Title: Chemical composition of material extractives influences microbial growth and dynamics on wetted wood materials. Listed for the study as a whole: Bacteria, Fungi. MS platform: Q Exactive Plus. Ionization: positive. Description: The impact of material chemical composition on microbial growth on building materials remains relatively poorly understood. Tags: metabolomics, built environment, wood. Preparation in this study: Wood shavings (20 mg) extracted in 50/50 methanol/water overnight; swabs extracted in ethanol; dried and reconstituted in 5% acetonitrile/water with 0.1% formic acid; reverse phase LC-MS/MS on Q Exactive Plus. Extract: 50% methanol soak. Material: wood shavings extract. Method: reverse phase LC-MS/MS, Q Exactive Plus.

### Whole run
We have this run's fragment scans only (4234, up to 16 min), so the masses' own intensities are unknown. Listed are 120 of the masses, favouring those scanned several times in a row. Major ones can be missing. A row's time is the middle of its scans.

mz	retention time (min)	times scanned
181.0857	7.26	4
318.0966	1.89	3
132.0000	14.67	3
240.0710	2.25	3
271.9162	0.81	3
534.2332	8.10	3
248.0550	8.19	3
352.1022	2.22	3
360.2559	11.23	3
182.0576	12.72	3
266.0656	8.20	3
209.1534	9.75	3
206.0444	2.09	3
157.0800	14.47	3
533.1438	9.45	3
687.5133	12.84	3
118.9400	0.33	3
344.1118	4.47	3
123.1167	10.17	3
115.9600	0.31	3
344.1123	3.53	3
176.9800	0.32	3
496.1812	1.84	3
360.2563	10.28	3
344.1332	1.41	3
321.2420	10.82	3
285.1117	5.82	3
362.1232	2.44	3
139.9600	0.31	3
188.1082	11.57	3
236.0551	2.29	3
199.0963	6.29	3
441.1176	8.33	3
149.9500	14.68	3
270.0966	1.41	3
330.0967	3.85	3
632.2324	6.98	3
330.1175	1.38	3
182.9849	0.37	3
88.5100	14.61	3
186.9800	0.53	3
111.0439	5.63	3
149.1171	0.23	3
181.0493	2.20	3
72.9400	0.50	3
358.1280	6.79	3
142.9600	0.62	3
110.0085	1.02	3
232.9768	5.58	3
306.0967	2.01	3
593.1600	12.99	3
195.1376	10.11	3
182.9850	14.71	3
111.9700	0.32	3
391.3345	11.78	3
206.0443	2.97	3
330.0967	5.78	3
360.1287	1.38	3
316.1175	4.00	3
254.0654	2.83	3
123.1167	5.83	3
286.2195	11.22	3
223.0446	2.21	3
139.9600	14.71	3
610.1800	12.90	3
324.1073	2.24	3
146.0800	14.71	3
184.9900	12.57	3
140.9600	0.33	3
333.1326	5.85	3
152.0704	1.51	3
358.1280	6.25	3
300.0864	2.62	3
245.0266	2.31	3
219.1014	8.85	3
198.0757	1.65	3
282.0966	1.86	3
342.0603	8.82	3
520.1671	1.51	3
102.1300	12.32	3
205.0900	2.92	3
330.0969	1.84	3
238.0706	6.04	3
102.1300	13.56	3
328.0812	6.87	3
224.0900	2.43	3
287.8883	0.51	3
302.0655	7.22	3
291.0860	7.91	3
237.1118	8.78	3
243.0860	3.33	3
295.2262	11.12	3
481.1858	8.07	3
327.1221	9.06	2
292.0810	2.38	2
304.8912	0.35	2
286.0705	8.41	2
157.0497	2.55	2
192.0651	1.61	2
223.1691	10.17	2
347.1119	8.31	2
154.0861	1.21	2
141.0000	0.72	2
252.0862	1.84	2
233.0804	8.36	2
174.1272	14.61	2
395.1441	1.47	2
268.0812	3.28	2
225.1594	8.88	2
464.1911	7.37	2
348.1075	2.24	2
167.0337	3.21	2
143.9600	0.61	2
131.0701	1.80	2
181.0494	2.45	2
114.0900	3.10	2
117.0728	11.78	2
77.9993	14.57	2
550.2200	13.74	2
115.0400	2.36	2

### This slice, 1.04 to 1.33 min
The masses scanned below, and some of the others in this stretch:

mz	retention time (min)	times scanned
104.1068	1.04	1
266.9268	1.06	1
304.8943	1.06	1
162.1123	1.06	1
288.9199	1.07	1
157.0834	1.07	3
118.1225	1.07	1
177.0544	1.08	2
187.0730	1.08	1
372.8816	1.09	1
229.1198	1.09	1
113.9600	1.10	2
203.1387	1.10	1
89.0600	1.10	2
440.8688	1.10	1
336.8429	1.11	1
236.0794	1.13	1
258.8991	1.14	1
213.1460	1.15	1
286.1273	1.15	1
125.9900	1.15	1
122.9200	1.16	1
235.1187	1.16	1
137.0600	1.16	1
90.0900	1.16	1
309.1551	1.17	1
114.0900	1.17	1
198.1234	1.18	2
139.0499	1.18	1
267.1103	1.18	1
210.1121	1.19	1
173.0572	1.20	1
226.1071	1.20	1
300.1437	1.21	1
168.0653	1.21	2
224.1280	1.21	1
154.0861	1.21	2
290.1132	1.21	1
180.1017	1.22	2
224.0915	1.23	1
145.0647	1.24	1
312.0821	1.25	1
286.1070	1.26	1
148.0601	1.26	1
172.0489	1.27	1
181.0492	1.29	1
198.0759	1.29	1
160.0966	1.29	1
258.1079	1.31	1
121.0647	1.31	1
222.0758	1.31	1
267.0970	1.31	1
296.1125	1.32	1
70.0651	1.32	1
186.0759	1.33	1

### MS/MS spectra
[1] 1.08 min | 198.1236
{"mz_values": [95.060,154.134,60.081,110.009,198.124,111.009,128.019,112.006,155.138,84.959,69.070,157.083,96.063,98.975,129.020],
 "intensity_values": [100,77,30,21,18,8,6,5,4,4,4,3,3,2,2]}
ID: Likely Hercynine, C[N+](C)(C)C(Cc1cnc[nH]1)C(=O)[O-] (C9H15N3O2, [M+H]+).
Assigned peaks: 60.081 C3H10N+ protonated trimethylamine; 95.060 C5H7N2+ (loss of C4H9NO2); 154.134 C8H16N3+ (loss of CO2); 198.124 precursor
Ranked candidates for C9H15N3O2 [M+H]+: Hercynine, C[N+](C)(C)C(Cc1cnc[nH]1)C(=O)[O-], p=74%; not listed, p=26%

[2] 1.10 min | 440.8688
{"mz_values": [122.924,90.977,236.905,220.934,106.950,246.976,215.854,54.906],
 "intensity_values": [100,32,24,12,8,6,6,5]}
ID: Likely inorganic or metal-containing ion.

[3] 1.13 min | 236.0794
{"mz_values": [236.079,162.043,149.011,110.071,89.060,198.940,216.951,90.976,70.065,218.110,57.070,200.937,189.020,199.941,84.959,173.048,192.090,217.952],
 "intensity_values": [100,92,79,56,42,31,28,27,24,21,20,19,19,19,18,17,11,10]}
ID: Comes out with scan 1, and together they fit one molecule, C9H15N3O2, as [M+H]+ there and [M+K]+ here. Going by this scan only: Mass differences fit CO2 to 192.090. Small ions: 89.060 C4H9O2+, 70.065 C4H8N+, 57.070 C4H9+. Possible markers: 89.060 (polyethylene glycol unit), 70.065 (proline immonium).

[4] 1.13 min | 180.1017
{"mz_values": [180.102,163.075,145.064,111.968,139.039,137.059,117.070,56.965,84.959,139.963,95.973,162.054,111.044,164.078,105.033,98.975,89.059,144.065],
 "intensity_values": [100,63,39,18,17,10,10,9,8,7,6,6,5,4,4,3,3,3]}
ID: Composition C10H14NO2+; not identified further. Class: Tetrahydroisoquinolines.
Assigned peaks: 105.033 C7H5O+ (loss of C3H9NO); 111.044 C6H7O2+ (loss of C4H7N); 117.070 C9H9+ (loss of CH5NO2); 137.059 C8H9O2+ (loss of C2H5N); 145.064 C10H9O+ (loss of H2O + NH3); 163.075 C10H11O2+ (loss of NH3); 180.102 precursor

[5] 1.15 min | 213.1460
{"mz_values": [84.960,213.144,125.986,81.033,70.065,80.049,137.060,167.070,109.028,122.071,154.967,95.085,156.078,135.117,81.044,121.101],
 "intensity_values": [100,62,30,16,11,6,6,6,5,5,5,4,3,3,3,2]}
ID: Not annotated.

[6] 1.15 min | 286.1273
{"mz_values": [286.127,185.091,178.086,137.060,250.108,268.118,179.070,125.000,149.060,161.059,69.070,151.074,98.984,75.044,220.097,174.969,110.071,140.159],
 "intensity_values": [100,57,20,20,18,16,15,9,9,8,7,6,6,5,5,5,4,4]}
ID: Mass differences fit H2O to 268.118. Small ions: 110.071 C5H8N3+, 75.044 C3H7O2+, 69.070 C5H9+.

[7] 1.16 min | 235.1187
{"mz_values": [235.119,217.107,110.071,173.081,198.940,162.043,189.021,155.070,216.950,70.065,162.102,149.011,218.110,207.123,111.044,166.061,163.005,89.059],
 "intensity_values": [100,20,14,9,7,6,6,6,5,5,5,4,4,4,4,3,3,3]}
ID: Ion C11H15N4O2+, likely [M+H]+ of C11H14N4O2; structure open. Class: Carboxylic acids and derivatives.
Assigned peaks: 70.065 C4H8N+ (loss of C7H7N3O2); 110.071 C5H8N3+ (loss of C6H7NO2); 111.044 C6H7O2+ (loss of C5H8N4); 162.043 C8H6N2O2+•; 162.102 C9H12N3+ (loss of C2H3NO2); 166.061 C7H8N3O2+ (loss of C4H7N); 207.123 C10H15N4O+ (loss of CO); 217.107 C11H13N4O+ (loss of H2O); 235.119 precursor
Ranked candidates for C11H14N4O2 [M+H]+: Cyclo(his-pro), O=C1C(Cc2cnc[nH]2)N=C(O)C2CCCN12, p=42%; O=C1NC2CCCN2C(=O)C1Cc1cnc[nH]1 (in silico), p=3%; not listed, p=55%

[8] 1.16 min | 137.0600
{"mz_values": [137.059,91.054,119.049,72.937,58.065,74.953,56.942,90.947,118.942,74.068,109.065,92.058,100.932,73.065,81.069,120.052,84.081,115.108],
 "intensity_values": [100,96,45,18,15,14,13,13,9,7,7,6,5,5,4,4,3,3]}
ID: Ion C8H9O2+, likely [M+H]+ of C8H8O2; structure open.
Assigned peaks: 81.069 C6H9+ (loss of C2O2); 91.054 C7H7+ (loss of CH2O2); 109.065 C7H9O+ (loss of CO); 119.049 C8H7O+ (loss of H2O); 137.059 precursor
Ranked candidates for C8H8O2 [M+H]+: Phenylacetic acid, O=C(O)Cc1ccccc1, p=4%; 7,7a-dihydro-4H-1-benzofuran-2-one, O=C1C=C2CC=CCC2O1, p=4%; 4-ethylcyclohexa-3,5-diene-1,2-dione, CCC1=CC(=O)C(=O)C=C1, p=4%; not listed, p=88%

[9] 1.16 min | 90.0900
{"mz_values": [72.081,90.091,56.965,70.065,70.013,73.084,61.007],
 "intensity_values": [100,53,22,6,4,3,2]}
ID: Small ions: 72.081 C4H10N+.

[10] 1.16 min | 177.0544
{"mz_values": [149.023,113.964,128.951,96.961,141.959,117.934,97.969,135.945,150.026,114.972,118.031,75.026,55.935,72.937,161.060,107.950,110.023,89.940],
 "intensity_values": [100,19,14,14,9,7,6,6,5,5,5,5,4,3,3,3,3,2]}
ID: [M+H-H2O]+ of C10H10O4; best candidate, uncertain: Monoethyl phthalate, CCOC(=O)c1ccccc1C(=O)O.
Assigned peaks: 149.023 C8H5O3+ (loss of C2H4)
Ranked candidates for C10H10O4 [M+H-H2O]+: Monoethyl phthalate, CCOC(=O)c1ccccc1C(=O)O, p=52%; not listed, p=48%

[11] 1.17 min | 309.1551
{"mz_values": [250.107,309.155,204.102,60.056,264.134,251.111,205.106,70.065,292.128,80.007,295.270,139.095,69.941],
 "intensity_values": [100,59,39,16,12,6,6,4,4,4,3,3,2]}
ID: Ion C14H21N4O4+, likely [M+H]+ of C14H20N4O4; structure open. Class: Carboxylic acids and derivatives.
Assigned peaks: 70.065 C4H8N+; 204.102 C12H14NO2+ (loss of C2H7N3O2); 250.107 C13H16NO4+ (loss of CH5N3); 264.134 C13H18N3O3+ (loss of CH3NO); 309.155 precursor

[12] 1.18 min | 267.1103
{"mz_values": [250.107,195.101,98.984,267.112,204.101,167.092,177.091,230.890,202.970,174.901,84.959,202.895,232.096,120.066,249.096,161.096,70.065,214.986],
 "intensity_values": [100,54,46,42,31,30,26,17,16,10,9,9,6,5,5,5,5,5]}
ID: Best ion formula, uncertain: C11H20KN2O3+. Another ion of the same compound would help confirm this.
Assigned peaks: 70.065 C4H8N+ (loss of C7H12KNO3); 98.984 C2H4KO2+ (loss of C9H16N2O); 120.066 C4H10NO3+ (loss of C7H10KN); 161.096 C11H13O+; 177.091 C11H13O2+; 195.101 C11H15O3+; 267.112 precursor

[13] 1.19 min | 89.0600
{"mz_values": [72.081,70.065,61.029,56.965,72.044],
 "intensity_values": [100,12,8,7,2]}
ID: Small ions: 61.029 C2H5O2+.

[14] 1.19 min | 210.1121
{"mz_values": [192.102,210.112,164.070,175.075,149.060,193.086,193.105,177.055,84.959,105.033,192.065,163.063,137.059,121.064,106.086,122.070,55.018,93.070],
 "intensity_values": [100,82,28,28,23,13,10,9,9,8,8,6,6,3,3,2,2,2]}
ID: Composition C11H16NO3+; not identified further.
Assigned peaks: 105.033 C7H5O+ (loss of C4H11NO2); 137.059 C8H9O2+ (loss of C3H7NO); 149.060 C9H9O2+ (loss of C2H7NO); 164.070 C9H10NO2+ (loss of C2H6O); 175.075 C11H11O2+ (loss of H2O + NH3); 192.102 C11H14NO2+ (loss of H2O); 193.086 C11H13O3+ (loss of NH3); 210.112 precursor

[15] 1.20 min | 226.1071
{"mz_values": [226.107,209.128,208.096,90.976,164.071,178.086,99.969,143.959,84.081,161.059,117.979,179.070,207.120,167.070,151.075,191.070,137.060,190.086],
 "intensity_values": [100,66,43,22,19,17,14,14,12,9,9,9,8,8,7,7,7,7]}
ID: Ion C11H16NO4+, likely [M+H]+ of C11H15NO4; structure open.
Assigned peaks: 84.081 C5H10N+ (loss of C6H6O4); 137.060 C8H9O2+ (loss of C3H7NO2); 151.075 C9H11O2+ (loss of C2H5NO2); 161.059 C10H9O2+; 164.071 C9H10NO2+ (loss of C2H6O2); 167.070 C9H11O3+ (loss of C2H5NO); 178.086 C10H12NO2+ (loss of CH4O2); 179.070 C10H11O3+ (loss of CH5NO); 190.086 C11H12NO2+ (loss of 2 H2O); 191.070 C11H11O3+ (loss of H2O + NH3); 208.096 C11H14NO3+ (loss of H2O); 226.107 precursor

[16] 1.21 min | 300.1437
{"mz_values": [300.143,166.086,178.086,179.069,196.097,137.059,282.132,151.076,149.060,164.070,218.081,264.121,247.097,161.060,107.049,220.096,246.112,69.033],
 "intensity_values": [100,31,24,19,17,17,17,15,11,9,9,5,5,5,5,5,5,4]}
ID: Ion C14H22NO6+, likely [M+H]+ of C14H21NO6; structure open.
Assigned peaks: 69.033 C4H5O+; 107.049 C7H7O+ (loss of C7H15NO5); 137.059 C8H9O2+ (loss of C6H13NO4); 149.060 C9H9O2+ (loss of C5H13NO4); 151.076 C9H11O2+ (loss of C5H11NO4); 161.060 C10H9O2+; 164.070 C9H10NO2+ (loss of C5H12O4); 166.086 C9H12NO2+ (loss of C5H10O4); 178.086 C10H12NO2+ (loss of C4H10O4); 179.069 C10H11O3+ (loss of C4H11NO3); 196.097 C10H14NO3+ (loss of C4H8O3); 218.081 C12H12NO3+; 220.096 C12H14NO3+; 246.112 C14H16NO3+ (loss of 3 H2O); 247.097 C14H15O4+ (loss of 2 H2O + NH3); 282.132 C14H20NO5+ (loss of H2O); 300.143 precursor

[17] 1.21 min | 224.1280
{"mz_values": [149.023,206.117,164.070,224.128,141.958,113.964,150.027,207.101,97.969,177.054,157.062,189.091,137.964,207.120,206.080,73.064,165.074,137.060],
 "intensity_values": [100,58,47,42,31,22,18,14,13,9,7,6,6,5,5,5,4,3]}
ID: Best ion formula, uncertain: C12H18NO3+.

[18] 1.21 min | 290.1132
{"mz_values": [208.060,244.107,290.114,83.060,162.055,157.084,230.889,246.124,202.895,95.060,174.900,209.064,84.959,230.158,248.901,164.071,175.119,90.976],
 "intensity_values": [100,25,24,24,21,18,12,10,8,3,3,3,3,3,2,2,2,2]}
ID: Ion C14H16N3O4+, likely [M+H]+ of C14H15N3O4; structure open.
Assigned peaks: 83.060 C4H7N2+; 162.055 C9H8NO2+ (loss of C5H8N2O2); 208.060 C10H10NO4+ (loss of C4H6N2); 244.107 C13H14N3O2+ (loss of CH2O2); 246.124 C13H16N3O2+ (loss of CO2); 290.114 precursor

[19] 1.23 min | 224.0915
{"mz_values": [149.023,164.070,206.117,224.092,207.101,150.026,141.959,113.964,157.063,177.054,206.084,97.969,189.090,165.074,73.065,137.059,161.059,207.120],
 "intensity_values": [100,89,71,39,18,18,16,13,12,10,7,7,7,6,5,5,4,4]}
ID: Ion C11H14NO4+, likely [M+H]+ of C11H13NO4; structure open.
Assigned peaks: 73.065 C4H9O+ (loss of C7H5NO3); 137.059 C8H9O2+ (loss of C3H5NO2); 149.023 C8H5O3+ (loss of C3H9NO); 161.059 C10H9O2+ (loss of CH5NO2); 164.070 C9H10NO2+ (loss of C2H4O2); 177.054 C10H9O3+ (loss of CH5NO); 224.092 precursor
Ranked candidates for C11H13NO4 [M+H]+: O=C(O)CC1NCCc2cc(O)c(O)cc21 (in silico), p=8%; CC1(C(=O)O)NCCc2cc(O)c(O)cc21, p=4%; not listed, p=88%

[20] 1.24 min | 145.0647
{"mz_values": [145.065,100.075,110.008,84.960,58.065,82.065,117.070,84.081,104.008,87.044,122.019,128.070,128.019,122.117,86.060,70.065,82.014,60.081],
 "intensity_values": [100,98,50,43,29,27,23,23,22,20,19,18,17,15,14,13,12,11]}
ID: Mass differences fit CO to 117.070. Small ions: 117.070 C9H9+, 84.081 C5H10N+, 82.065 C5H8N+, 70.065 C4H8N+. Possible markers: 84.081 (lysine or pipecolate immonium).

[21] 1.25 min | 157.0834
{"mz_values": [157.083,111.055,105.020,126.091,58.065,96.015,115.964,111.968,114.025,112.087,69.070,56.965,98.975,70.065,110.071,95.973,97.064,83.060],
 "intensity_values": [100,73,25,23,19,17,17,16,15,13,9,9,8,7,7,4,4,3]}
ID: Best ion formula, uncertain: C6H14NaO3+. This scan alone may not settle the call. Some main peaks are unassigned, so the spectrum may be mixed.

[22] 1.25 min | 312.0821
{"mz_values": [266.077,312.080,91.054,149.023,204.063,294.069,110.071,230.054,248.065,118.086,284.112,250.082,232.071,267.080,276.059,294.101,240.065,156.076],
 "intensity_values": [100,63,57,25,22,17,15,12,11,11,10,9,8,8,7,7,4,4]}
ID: Formula candidates: C12H14N3O7+ 0.90. Top candidate: [M+H]+ of C12H13N3O7. If C12H14N3O7+: assigned product ions: 266.077 C11H12N3O5+, 250.082 C11H12N3O4+, 248.065 C11H10N3O4+, 232.071 C11H10N3O3+, 230.054 C11H8N3O3+, 149.023 C8H5O3+, 110.071 C5H8N3+, 91.054 C7H7+. Mass differences fit CH2O2 to 266.077, CH2O2 + H2O to 248.065.

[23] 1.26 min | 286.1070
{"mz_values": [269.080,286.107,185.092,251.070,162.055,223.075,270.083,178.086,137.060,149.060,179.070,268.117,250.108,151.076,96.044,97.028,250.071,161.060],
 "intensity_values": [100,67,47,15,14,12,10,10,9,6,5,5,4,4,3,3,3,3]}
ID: [M+H]+ of C16H15NO4; a weak lead is Oc1cc2c(cc1O)C1Cc3cc(O)c(O)cc3C(C2)N1 or something close to it.
Assigned peaks: 137.060 C8H9O2+ (loss of C8H7NO2); 149.060 C9H9O2+ (loss of C7H7NO2); 162.055 C9H8NO2+ (loss of C7H8O2); 178.086 C10H12NO2+ (loss of C6H4O2); 179.070 C10H11O3+ (loss of C6H5NO); 223.075 C15H11O2+ (loss of CH5NO2); 251.070 C16H11O3+ (loss of H2O + NH3); 269.080 C16H13O4+ (loss of NH3); 286.107 precursor
Ranked candidates for C16H15NO4 [M+H]+: Oc1cc2c(cc1O)C1Cc3cc(O)c(O)cc3C(C2)N1, p=28%; not listed, p=72%

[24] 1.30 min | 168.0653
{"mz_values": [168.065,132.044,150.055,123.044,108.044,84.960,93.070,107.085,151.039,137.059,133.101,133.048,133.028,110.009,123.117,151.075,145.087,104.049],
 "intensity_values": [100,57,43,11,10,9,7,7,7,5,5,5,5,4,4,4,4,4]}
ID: Composition C8H10NO3+; not identified further.
Assigned peaks: 93.070 C7H9+ (loss of CHNO3); 104.049 C7H6N+ (loss of CH2O2 + H2O); 108.044 C6H6NO+ (loss of C2H4O2); 123.044 C7H7O2+ (loss of CH3NO); 132.044 C8H6NO+ (loss of 2 H2O); 133.028 C8H5O2+ (loss of H2O + NH3); 150.055 C8H8NO2+ (loss of H2O); 151.039 C8H7O3+ (loss of NH3); 168.065 precursor

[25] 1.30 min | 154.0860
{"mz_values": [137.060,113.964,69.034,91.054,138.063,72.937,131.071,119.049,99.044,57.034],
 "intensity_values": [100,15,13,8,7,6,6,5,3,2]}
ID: Appears at about the same time as scan 8, and the two masses fit one molecule, C8H8O2, as [M+H]+ there and [M+NH4]+ here. That would make the ion C8H12NO2+.
Assigned peaks: 69.034 C4H5O+ (loss of C4H7NO); 91.054 C7H7+ (loss of CH5NO2); 119.049 C8H7O+ (loss of H2O + NH3); 137.060 C8H9O2+ (loss of NH3)

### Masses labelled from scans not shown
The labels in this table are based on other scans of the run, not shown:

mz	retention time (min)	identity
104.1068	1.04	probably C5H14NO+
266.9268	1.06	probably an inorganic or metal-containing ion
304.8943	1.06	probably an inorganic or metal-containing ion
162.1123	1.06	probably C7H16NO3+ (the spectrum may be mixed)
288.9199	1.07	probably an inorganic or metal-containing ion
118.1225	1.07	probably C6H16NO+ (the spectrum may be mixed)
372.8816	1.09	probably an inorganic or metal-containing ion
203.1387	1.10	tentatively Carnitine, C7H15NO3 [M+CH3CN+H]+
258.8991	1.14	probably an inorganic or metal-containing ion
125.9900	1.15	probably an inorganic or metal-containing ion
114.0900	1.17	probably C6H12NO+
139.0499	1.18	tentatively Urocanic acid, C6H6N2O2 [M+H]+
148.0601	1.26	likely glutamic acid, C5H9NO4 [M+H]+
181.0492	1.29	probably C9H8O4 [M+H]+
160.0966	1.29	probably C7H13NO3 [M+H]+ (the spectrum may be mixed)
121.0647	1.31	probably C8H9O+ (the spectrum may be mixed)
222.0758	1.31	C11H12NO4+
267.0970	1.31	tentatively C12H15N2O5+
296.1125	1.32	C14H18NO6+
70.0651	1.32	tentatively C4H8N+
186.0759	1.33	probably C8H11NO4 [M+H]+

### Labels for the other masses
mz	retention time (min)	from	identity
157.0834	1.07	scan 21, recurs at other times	tentatively C6H14NaO3+ (the spectrum may be mixed) (perhaps background, or a peak's tail)
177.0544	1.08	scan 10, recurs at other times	tentatively Monoethyl phthalate, C10H10O4 [M+H-H2O]+, usually a lab contaminant (perhaps background, or a peak's tail)
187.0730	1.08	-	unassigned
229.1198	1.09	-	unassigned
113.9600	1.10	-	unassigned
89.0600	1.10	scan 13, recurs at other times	unassigned (perhaps background, or a peak's tail)
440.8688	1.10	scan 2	probably an inorganic or metal-containing ion
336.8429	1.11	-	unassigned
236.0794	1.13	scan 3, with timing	probably [M+K]+ of the molecule that gives 198.1234 (likely Hercynine)
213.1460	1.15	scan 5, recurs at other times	unassigned (perhaps background, or a peak's tail)
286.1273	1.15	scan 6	unassigned
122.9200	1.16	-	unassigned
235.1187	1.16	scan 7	probably C11H14N4O2 [M+H]+
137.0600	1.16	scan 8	probably C8H8O2 [M+H]+
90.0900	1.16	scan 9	unassigned
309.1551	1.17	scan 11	probably C14H20N4O4 [M+H]+
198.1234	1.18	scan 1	likely Hercynine, C9H15N3O2 [M+H]+
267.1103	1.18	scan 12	tentatively C11H20KN2O3+
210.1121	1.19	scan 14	C11H16NO3+
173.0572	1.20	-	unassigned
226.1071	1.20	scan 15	probably C11H15NO4 [M+H]+
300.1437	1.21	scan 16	probably C14H21NO6 [M+H]+
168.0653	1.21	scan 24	C8H10NO3+
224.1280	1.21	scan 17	tentatively C12H18NO3+
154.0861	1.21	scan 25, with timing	probably [M+NH4]+ of the molecule that gives 137.0600 (C8H8O2)
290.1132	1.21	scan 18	probably C14H15N3O4 [M+H]+
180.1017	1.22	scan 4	C10H14NO2+
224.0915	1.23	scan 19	probably C11H13NO4 [M+H]+
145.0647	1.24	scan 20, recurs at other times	unassigned (perhaps background, or a peak's tail)
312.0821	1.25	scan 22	unassigned
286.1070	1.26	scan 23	tentatively Oc1cc2c(cc1O)C1Cc3cc(O)c(O)cc3C(C2)N1 or an isomer, C16H15NO4 [M+H]+
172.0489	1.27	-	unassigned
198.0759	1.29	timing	probably [M+NH4]+ of the molecule that gives 181.0492 (C9H8O4)
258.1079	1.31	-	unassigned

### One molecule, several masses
- At 1.16 min, 2 masses probably come from one molecule, C8H8O2: 137.0600 [M+H]+ and 154.0861 [M+NH4]+.
- At 1.18 min, 2 masses probably come from one molecule, likely Hercynine (C9H15N3O2): 198.1234 [M+H]+ and 236.0794 [M+K]+.
- At 1.29 min, 2 masses probably come from one molecule, C9H8O4: 181.0492 [M+H]+ and 198.0759 [M+NH4]+.